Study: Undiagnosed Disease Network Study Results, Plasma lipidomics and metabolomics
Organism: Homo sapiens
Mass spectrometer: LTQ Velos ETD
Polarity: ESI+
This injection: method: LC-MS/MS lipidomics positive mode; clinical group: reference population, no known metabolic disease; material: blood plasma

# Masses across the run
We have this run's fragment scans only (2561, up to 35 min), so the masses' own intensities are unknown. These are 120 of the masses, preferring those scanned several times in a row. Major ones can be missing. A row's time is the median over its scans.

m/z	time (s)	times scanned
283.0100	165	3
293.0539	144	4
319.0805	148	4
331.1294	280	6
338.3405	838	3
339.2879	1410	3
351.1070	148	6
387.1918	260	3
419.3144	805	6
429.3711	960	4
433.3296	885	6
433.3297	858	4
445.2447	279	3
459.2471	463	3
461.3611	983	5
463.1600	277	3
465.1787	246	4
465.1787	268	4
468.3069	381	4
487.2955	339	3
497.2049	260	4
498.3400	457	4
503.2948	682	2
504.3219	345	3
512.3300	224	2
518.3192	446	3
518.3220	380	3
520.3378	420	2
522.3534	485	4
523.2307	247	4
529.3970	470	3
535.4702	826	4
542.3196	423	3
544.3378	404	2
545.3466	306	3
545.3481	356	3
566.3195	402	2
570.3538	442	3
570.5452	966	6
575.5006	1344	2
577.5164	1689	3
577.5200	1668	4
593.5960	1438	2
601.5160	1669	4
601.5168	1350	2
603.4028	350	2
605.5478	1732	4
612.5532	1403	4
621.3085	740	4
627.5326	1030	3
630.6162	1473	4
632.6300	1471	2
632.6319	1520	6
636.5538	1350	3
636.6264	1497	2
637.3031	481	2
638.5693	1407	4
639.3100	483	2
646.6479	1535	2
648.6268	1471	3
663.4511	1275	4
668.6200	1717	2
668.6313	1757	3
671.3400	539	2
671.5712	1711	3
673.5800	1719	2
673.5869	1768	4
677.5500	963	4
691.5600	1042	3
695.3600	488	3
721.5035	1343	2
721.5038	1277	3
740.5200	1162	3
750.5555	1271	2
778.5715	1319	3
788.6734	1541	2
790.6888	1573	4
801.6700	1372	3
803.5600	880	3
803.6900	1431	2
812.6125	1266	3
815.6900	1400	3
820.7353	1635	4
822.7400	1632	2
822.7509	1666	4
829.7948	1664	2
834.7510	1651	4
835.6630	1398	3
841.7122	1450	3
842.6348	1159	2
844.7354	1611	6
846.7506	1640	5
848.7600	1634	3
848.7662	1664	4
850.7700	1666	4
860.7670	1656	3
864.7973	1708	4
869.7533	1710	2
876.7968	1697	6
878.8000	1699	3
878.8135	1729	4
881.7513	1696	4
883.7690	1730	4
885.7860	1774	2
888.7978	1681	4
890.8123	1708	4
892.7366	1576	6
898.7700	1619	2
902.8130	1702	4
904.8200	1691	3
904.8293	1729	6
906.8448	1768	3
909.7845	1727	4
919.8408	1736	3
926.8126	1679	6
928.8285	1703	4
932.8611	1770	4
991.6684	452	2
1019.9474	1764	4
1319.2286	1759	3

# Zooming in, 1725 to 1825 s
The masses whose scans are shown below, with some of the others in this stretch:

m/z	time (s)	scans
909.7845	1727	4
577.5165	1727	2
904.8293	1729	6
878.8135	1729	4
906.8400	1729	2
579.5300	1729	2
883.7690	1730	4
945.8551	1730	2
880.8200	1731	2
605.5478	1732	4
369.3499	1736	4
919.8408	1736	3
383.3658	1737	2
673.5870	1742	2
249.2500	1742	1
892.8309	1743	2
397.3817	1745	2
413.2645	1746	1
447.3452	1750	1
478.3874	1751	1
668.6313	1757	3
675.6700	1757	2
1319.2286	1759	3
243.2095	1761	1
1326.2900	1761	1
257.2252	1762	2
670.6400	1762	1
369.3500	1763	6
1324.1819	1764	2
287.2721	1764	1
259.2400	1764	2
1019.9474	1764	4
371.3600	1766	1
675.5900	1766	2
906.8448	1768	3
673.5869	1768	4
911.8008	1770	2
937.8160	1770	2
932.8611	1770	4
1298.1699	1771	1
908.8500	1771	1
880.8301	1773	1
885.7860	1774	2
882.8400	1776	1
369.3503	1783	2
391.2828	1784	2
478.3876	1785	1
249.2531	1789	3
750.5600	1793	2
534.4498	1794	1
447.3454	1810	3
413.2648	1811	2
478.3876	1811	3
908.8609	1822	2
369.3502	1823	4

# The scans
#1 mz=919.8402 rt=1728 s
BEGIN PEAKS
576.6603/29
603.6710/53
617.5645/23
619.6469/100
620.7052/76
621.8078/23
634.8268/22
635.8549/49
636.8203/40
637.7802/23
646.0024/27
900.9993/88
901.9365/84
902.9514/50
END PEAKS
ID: Tentative composition C57H111N2O6+. Another ion of the same compound would help confirm this.

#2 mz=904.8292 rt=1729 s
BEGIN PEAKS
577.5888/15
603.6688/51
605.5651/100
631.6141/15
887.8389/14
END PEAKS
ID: Composition C57H110NO6+; not identified further. A better scan would help confirm this. Some main peaks are unassigned, so the spectrum may be mixed.

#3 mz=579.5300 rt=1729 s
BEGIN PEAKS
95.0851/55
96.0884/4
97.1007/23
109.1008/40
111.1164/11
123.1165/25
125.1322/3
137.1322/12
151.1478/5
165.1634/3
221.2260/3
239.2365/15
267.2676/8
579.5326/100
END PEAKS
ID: Tentative composition C37H71O4+.
Peaks:
579.5326 precursor
267.2676 C18H35O+
239.2365 C16H31O+
221.2260 C16H29+
165.1634 C12H21+
151.1478 C11H19+
137.1322 C10H17+
125.1322 C9H17+
123.1165 C9H15+
111.1164 C8H15+
109.1008 C8H13+
97.1007 C7H13+
95.0851 C7H11+

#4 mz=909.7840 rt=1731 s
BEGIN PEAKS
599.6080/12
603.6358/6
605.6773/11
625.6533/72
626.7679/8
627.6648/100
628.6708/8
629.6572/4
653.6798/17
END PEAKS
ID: Composition C57H106NaO6+; not identified further. A better scan would help confirm this.

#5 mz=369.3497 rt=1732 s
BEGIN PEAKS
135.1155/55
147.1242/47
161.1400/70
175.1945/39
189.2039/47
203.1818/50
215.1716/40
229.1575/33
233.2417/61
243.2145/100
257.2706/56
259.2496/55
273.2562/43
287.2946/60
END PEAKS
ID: Composition C27H45+; not identified further. A better scan would help confirm this. Some main peaks are unassigned, so the spectrum may be mixed.

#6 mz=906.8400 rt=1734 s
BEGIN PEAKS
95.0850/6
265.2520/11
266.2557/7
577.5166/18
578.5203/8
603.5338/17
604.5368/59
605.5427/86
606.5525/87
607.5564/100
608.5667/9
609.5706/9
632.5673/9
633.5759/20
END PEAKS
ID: Composition C57H110NO6+; not identified further. What was isolated is the M+2 isotope of that ion.

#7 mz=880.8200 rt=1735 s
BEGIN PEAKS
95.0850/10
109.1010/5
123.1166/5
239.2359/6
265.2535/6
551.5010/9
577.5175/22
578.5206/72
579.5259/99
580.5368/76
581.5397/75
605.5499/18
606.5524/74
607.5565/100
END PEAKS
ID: Composition C55H108NO6+; not identified further. What was isolated is the M+2 isotope of that ion.

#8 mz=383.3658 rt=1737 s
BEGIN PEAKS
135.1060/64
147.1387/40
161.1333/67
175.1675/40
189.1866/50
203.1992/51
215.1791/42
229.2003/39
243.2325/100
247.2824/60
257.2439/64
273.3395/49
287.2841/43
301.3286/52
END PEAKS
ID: Composition C28H47+; not identified further. A better scan would help confirm this. Some main peaks are unassigned, so the spectrum may be mixed.

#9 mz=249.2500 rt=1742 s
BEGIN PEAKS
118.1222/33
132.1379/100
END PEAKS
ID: Unknown.

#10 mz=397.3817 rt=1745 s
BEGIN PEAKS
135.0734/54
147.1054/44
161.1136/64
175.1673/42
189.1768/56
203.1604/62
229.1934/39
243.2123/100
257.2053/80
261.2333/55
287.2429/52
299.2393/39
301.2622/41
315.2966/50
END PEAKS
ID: Unknown.

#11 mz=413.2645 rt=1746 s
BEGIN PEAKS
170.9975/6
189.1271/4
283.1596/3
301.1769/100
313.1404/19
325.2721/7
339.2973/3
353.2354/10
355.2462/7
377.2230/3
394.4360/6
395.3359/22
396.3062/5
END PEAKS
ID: Tentative composition C24H38NaO4+. Likely class: Phenol esters.
Peaks:
325.2721 C20H37O3+ loss of C4HNaO
313.1404 C17H22NaO4+ loss of C7H16
301.1769 C17H26NaO3+ loss of C7H12O

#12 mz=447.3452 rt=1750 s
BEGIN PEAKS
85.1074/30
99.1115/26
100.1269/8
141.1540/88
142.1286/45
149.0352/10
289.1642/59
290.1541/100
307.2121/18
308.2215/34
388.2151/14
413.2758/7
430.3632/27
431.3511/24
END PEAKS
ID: Tentative composition C28H47O4+. A better scan would help confirm this. Some main peaks are unassigned, so the spectrum may be mixed.

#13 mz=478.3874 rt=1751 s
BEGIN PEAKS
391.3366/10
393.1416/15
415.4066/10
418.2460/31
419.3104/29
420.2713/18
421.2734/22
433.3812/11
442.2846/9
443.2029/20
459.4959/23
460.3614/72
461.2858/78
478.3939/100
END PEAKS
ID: Tentative composition C29H52NO4+. A better scan would help confirm this.

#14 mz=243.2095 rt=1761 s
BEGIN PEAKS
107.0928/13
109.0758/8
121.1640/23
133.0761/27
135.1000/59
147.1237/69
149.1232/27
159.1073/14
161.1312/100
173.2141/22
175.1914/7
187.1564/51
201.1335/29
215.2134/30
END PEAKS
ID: Composition C18H27+; not identified further. A better scan would help confirm this. Some main peaks are unassigned, so the spectrum may be mixed.

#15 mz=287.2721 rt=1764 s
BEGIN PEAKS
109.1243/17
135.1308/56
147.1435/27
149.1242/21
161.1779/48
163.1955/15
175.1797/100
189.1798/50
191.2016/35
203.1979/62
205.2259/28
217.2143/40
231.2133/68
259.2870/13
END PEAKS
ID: Composition C21H35+; not identified further. A better scan would help confirm this. Some main peaks are unassigned, so the spectrum may be mixed.

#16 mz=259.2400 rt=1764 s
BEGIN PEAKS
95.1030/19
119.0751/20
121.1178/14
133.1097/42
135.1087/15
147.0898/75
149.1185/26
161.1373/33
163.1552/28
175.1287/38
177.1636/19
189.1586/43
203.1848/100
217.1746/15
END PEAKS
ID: Composition C19H31+; not identified further. A better scan would help confirm this. Some main peaks are unassigned, so the spectrum may be mixed.

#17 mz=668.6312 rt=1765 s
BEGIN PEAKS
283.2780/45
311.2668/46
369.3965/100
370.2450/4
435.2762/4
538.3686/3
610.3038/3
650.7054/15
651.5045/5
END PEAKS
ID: Tentative composition C45H82NO2+. A better scan would help confirm this.

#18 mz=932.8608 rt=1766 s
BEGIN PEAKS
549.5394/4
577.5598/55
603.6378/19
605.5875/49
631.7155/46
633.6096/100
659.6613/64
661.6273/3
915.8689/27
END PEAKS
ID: Tentative composition C59H114NO6+. A better scan would help confirm this.

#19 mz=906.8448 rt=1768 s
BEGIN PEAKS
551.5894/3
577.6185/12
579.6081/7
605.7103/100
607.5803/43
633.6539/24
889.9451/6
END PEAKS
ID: Tentative composition C57H112NO6+. A better scan would help confirm this.

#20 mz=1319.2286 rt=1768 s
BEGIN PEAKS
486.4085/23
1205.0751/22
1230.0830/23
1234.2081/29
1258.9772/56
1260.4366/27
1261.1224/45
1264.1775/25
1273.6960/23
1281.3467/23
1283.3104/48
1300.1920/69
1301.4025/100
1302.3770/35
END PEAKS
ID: Tentative composition C90H160NO4+. Another ion of the same compound would help confirm this.

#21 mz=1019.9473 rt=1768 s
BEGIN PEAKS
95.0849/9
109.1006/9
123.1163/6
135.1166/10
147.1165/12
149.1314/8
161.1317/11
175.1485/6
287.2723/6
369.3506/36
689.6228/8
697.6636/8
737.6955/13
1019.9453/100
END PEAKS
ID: Tentative composition C72H123O2+.
Structure candidates for C72H122O2 [M+H]+, most likely first:
CC(C)CCCC(C)C1CCC2C3CC=C4CC(CCCCCCCCC=CCCCCCCCC(=O)OC5CCC6(C)C(=CCC7C6CCC6(C)C(C(C)CCCC(C)C)CCC76)C5)CCC4(C)C3CCC12C 0.40
not listed 0.60
Peaks:
1019.9453 precursor
737.6955 C54H89+
697.6636 C51H85+
689.6228 C48H81O2+
369.3506 C27H45+
287.2723 C21H35+
175.1485 C13H19+
161.1317 C12H17+
149.1314 C11H17+
147.1165 C11H15+
135.1166 C10H15+
123.1163 C9H15+
109.1006 C8H13+
95.0849 C7H11+

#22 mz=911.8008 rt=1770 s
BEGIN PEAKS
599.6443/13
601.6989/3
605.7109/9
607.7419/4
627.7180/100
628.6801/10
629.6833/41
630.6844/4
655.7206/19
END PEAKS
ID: Composition C57H108NaO6+; not identified further. A better scan would help confirm this.

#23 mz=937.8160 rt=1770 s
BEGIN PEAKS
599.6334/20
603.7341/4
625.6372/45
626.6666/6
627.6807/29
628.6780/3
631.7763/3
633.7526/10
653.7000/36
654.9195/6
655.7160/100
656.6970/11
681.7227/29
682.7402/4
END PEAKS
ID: Composition C59H110NaO6+; not identified further. A better scan would help confirm this.

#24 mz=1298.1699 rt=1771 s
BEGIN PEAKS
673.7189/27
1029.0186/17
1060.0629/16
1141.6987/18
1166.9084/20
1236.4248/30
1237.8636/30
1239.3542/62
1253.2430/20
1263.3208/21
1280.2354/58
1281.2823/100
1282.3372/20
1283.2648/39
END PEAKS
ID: Tentative composition C90H153O4+. Another ion of the same compound would help confirm this.

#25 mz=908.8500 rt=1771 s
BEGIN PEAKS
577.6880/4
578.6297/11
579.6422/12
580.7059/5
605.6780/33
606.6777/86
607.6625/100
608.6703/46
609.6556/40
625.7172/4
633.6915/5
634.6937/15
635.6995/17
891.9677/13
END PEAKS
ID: Tentative composition C57H112NO6+. What was isolated is the M+2 isotope of that ion.

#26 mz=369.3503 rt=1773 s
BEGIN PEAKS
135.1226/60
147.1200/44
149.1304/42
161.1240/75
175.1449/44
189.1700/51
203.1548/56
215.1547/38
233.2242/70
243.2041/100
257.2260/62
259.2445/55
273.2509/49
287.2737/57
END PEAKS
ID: Tentative composition C27H45+. A better scan would help confirm this. Some main peaks are unassigned, so the spectrum may be mixed.

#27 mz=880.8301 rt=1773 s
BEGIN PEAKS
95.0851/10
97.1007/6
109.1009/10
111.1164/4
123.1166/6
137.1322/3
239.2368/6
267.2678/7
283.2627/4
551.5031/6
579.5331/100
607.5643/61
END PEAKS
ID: Lipid: TG 52:0 (C55H106O6, [M+NH4]+). Sum composition; the individual chains are not resolved.
Peaks:
607.5643 C39H75O4+
579.5331 C37H71O4+
551.5031 C35H67O4+
267.2678 C18H35O+
239.2368 C16H31O+
123.1166 C9H15+
109.1009 C8H13+
97.1007 C7H13+
95.0851 C7H11+

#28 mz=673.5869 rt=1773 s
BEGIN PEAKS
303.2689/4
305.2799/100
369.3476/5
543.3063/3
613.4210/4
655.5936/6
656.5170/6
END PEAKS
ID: Likely formula C45H78O2 ([M+Na]+, ion C45H78NaO2+). Likely class: Steroids and steroid derivatives. A better scan would help confirm this.
Peaks:
305.2799 C19H38NaO+

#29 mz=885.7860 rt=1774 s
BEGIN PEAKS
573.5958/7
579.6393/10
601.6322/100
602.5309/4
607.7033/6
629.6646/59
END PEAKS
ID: Appears at about the same time as scan 27, and the two masses fit one molecule, C55H106O6, as [M+NH4]+ there and [M+Na]+ here. So this ion is probably C55H106NaO6+.

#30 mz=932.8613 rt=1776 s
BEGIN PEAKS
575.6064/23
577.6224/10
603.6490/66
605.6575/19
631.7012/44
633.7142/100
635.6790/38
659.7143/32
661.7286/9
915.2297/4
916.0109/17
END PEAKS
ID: Tentative composition C59H114NO6+.

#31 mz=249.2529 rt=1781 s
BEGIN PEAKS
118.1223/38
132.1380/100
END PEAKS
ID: Small ions: 132.1380 C7H18NO+, 118.1223 C6H16NO+.

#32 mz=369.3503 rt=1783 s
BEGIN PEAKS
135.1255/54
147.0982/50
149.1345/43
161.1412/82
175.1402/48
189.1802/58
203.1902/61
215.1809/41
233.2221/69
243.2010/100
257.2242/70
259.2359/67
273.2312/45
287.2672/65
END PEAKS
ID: Tentative composition C27H45+. A better scan would help confirm this. Some main peaks are unassigned, so the spectrum may be mixed.

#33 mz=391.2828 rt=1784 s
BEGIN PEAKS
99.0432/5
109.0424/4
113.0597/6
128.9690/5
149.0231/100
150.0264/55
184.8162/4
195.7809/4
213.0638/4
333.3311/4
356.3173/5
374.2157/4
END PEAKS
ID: [M+H]+ of C24H38O4; a weak lead is Dioctyl Phthalate, CCCCCCCCOC(=O)c1ccccc1C(=O)OCCCCCCCC or something close to it. Likely class: Benzene and substituted derivatives.
Structure candidates for C24H38O4 [M+H]+, most likely first:
Dioctyl Phthalate, CCCCCCCCOC(=O)c1ccccc1C(=O)OCCCCCCCC 0.08
Diisooctyl phthalate, CC(C)CCCCCOC(=O)c1ccccc1C(=O)OCCCCCC(C)C 0.07
Di-n-2-propylpentylphthalate, CCCC(CCC)COC(=O)c1ccccc1C(=O)OCC(CCC)CCC 0.06
not listed 0.79
Peaks:
149.0231 C8H5O3+
113.0597 C6H9O2+
99.0432 C5H7O2+

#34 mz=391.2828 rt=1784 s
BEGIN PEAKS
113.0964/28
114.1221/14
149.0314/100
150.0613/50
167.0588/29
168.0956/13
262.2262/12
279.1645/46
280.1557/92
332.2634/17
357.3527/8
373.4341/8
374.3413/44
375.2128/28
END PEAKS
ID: Likely formula C24H38O4 ([M+H]+, ion C24H39O4+). Some main peaks are unassigned, so the spectrum may be mixed.

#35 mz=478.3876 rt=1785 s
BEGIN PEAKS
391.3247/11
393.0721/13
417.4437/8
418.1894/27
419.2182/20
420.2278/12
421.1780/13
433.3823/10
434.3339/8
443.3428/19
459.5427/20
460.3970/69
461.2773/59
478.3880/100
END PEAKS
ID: Tentative composition C29H52NO4+. A better scan would help confirm this.

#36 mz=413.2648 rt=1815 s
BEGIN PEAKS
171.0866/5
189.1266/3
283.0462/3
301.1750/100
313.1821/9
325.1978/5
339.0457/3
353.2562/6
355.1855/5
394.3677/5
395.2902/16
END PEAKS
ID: Tentative composition C24H38NaO4+. A better scan would help confirm this.

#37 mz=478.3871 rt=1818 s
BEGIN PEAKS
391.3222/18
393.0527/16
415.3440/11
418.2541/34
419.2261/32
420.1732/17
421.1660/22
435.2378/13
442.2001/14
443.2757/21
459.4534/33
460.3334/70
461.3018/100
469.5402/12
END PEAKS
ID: Composition C29H52NO4+; not identified further. A better scan would help confirm this.

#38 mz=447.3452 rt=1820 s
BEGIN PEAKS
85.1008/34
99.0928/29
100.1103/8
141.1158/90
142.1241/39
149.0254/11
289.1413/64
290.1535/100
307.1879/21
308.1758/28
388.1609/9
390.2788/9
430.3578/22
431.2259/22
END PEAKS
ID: Likely formula C28H46O4 ([M+H]+, ion C28H47O4+). Some main peaks are unassigned, so the spectrum may be mixed.

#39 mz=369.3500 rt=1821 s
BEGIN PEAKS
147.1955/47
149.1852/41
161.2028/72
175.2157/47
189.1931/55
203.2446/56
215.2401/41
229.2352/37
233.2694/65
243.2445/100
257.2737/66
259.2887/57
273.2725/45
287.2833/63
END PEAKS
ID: Composition C27H45+; not identified further. A better scan would help confirm this. Some main peaks are unassigned, so the spectrum may be mixed.

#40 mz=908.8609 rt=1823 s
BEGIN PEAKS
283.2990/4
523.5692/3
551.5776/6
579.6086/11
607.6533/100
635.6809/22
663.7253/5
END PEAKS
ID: Tentative composition C57H114NO6+.

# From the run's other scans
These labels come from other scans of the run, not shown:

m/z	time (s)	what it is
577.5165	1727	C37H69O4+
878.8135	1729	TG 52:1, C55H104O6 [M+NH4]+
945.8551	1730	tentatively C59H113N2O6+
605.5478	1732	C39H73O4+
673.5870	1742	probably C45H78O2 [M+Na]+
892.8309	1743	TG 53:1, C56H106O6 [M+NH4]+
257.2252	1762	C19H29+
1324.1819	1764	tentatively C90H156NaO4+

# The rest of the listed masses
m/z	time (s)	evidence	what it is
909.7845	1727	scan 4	probably C57H106NaO6+
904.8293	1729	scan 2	probably C57H110NO6+ (the spectrum may be mixed)
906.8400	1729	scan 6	perhaps an isotope peak of C57H110NO6+
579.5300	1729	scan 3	tentatively C37H71O4+
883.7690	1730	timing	probably [M+Na]+ of the molecule that gives 878.8135 (TG 52:1)
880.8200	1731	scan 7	perhaps an isotope peak of C55H108NO6+
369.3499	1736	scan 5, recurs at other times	probably C27H45+ (the spectrum may be mixed) (perhaps background, or a peak's tail)
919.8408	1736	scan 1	tentatively C57H111N2O6+
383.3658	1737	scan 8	probably C28H47+ (the spectrum may be mixed)
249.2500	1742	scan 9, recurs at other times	unknown (perhaps background, or a peak's tail)
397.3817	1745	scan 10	unknown
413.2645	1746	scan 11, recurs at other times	tentatively C24H38NaO4+ (perhaps background, or a peak's tail)
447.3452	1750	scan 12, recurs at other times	tentatively C28H47O4+ (the spectrum may be mixed) (perhaps background, or a peak's tail)
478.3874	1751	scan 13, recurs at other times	tentatively C29H52NO4+ (perhaps background, or a peak's tail)
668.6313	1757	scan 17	tentatively C45H82NO2+
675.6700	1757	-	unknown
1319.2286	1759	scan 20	tentatively C90H160NO4+
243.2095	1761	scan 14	probably C18H27+ (the spectrum may be mixed)
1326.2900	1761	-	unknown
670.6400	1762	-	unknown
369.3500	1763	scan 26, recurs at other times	tentatively C27H45+ (the spectrum may be mixed) (perhaps background, or a peak's tail)
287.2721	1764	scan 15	probably C21H35+ (the spectrum may be mixed)
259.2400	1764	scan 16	probably C19H31+ (the spectrum may be mixed)
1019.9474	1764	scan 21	tentatively C72H123O2+
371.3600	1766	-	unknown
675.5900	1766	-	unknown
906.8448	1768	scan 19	tentatively C57H112NO6+
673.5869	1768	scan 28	probably C45H78O2 [M+Na]+
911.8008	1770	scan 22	probably C57H108NaO6+
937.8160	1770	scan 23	probably C59H110NaO6+
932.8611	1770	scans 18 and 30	tentatively C59H114NO6+
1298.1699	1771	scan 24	tentatively C90H153O4+
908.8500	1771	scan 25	perhaps an isotope peak of C57H112NO6+
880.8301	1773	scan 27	TG 52:0, C55H106O6 [M+NH4]+
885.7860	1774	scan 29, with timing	probably [M+Na]+ of the molecule that gives 880.8301 (TG 52:0)
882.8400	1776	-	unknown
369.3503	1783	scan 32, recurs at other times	tentatively C27H45+ (the spectrum may be mixed) (perhaps background, or a peak's tail)
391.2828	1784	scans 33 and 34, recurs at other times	tentatively Dioctyl Phthalate or an isomer, C24H38O4 [M+H]+, usually a lab contaminant (perhaps background, or a peak's tail)
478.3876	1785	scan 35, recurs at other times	tentatively C29H52NO4+ (perhaps background, or a peak's tail)
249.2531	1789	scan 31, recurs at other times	unknown (perhaps background, or a peak's tail)
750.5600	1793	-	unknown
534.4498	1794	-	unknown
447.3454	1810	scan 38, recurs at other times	probably C28H46O4 [M+H]+ (the spectrum may be mixed) (perhaps background, or a peak's tail)
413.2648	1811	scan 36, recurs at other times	tentatively C24H38NaO4+ (perhaps background, or a peak's tail)
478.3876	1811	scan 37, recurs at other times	probably C29H52NO4+ (perhaps background, or a peak's tail)
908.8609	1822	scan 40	tentatively C57H114NO6+
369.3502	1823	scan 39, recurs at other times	probably C27H45+ (the spectrum may be mixed) (perhaps background, or a peak's tail)

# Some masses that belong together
- At 1729 s, 2 masses probably come from one molecule, TG 52:1 (C55H104O6): 878.8135 [M+NH4]+ and 883.7690 [M+Na]+.
- At 1773 s, 2 masses probably come from one molecule, TG 52:0 (C55H106O6): 880.8301 [M+NH4]+ and 885.7860 [M+Na]+.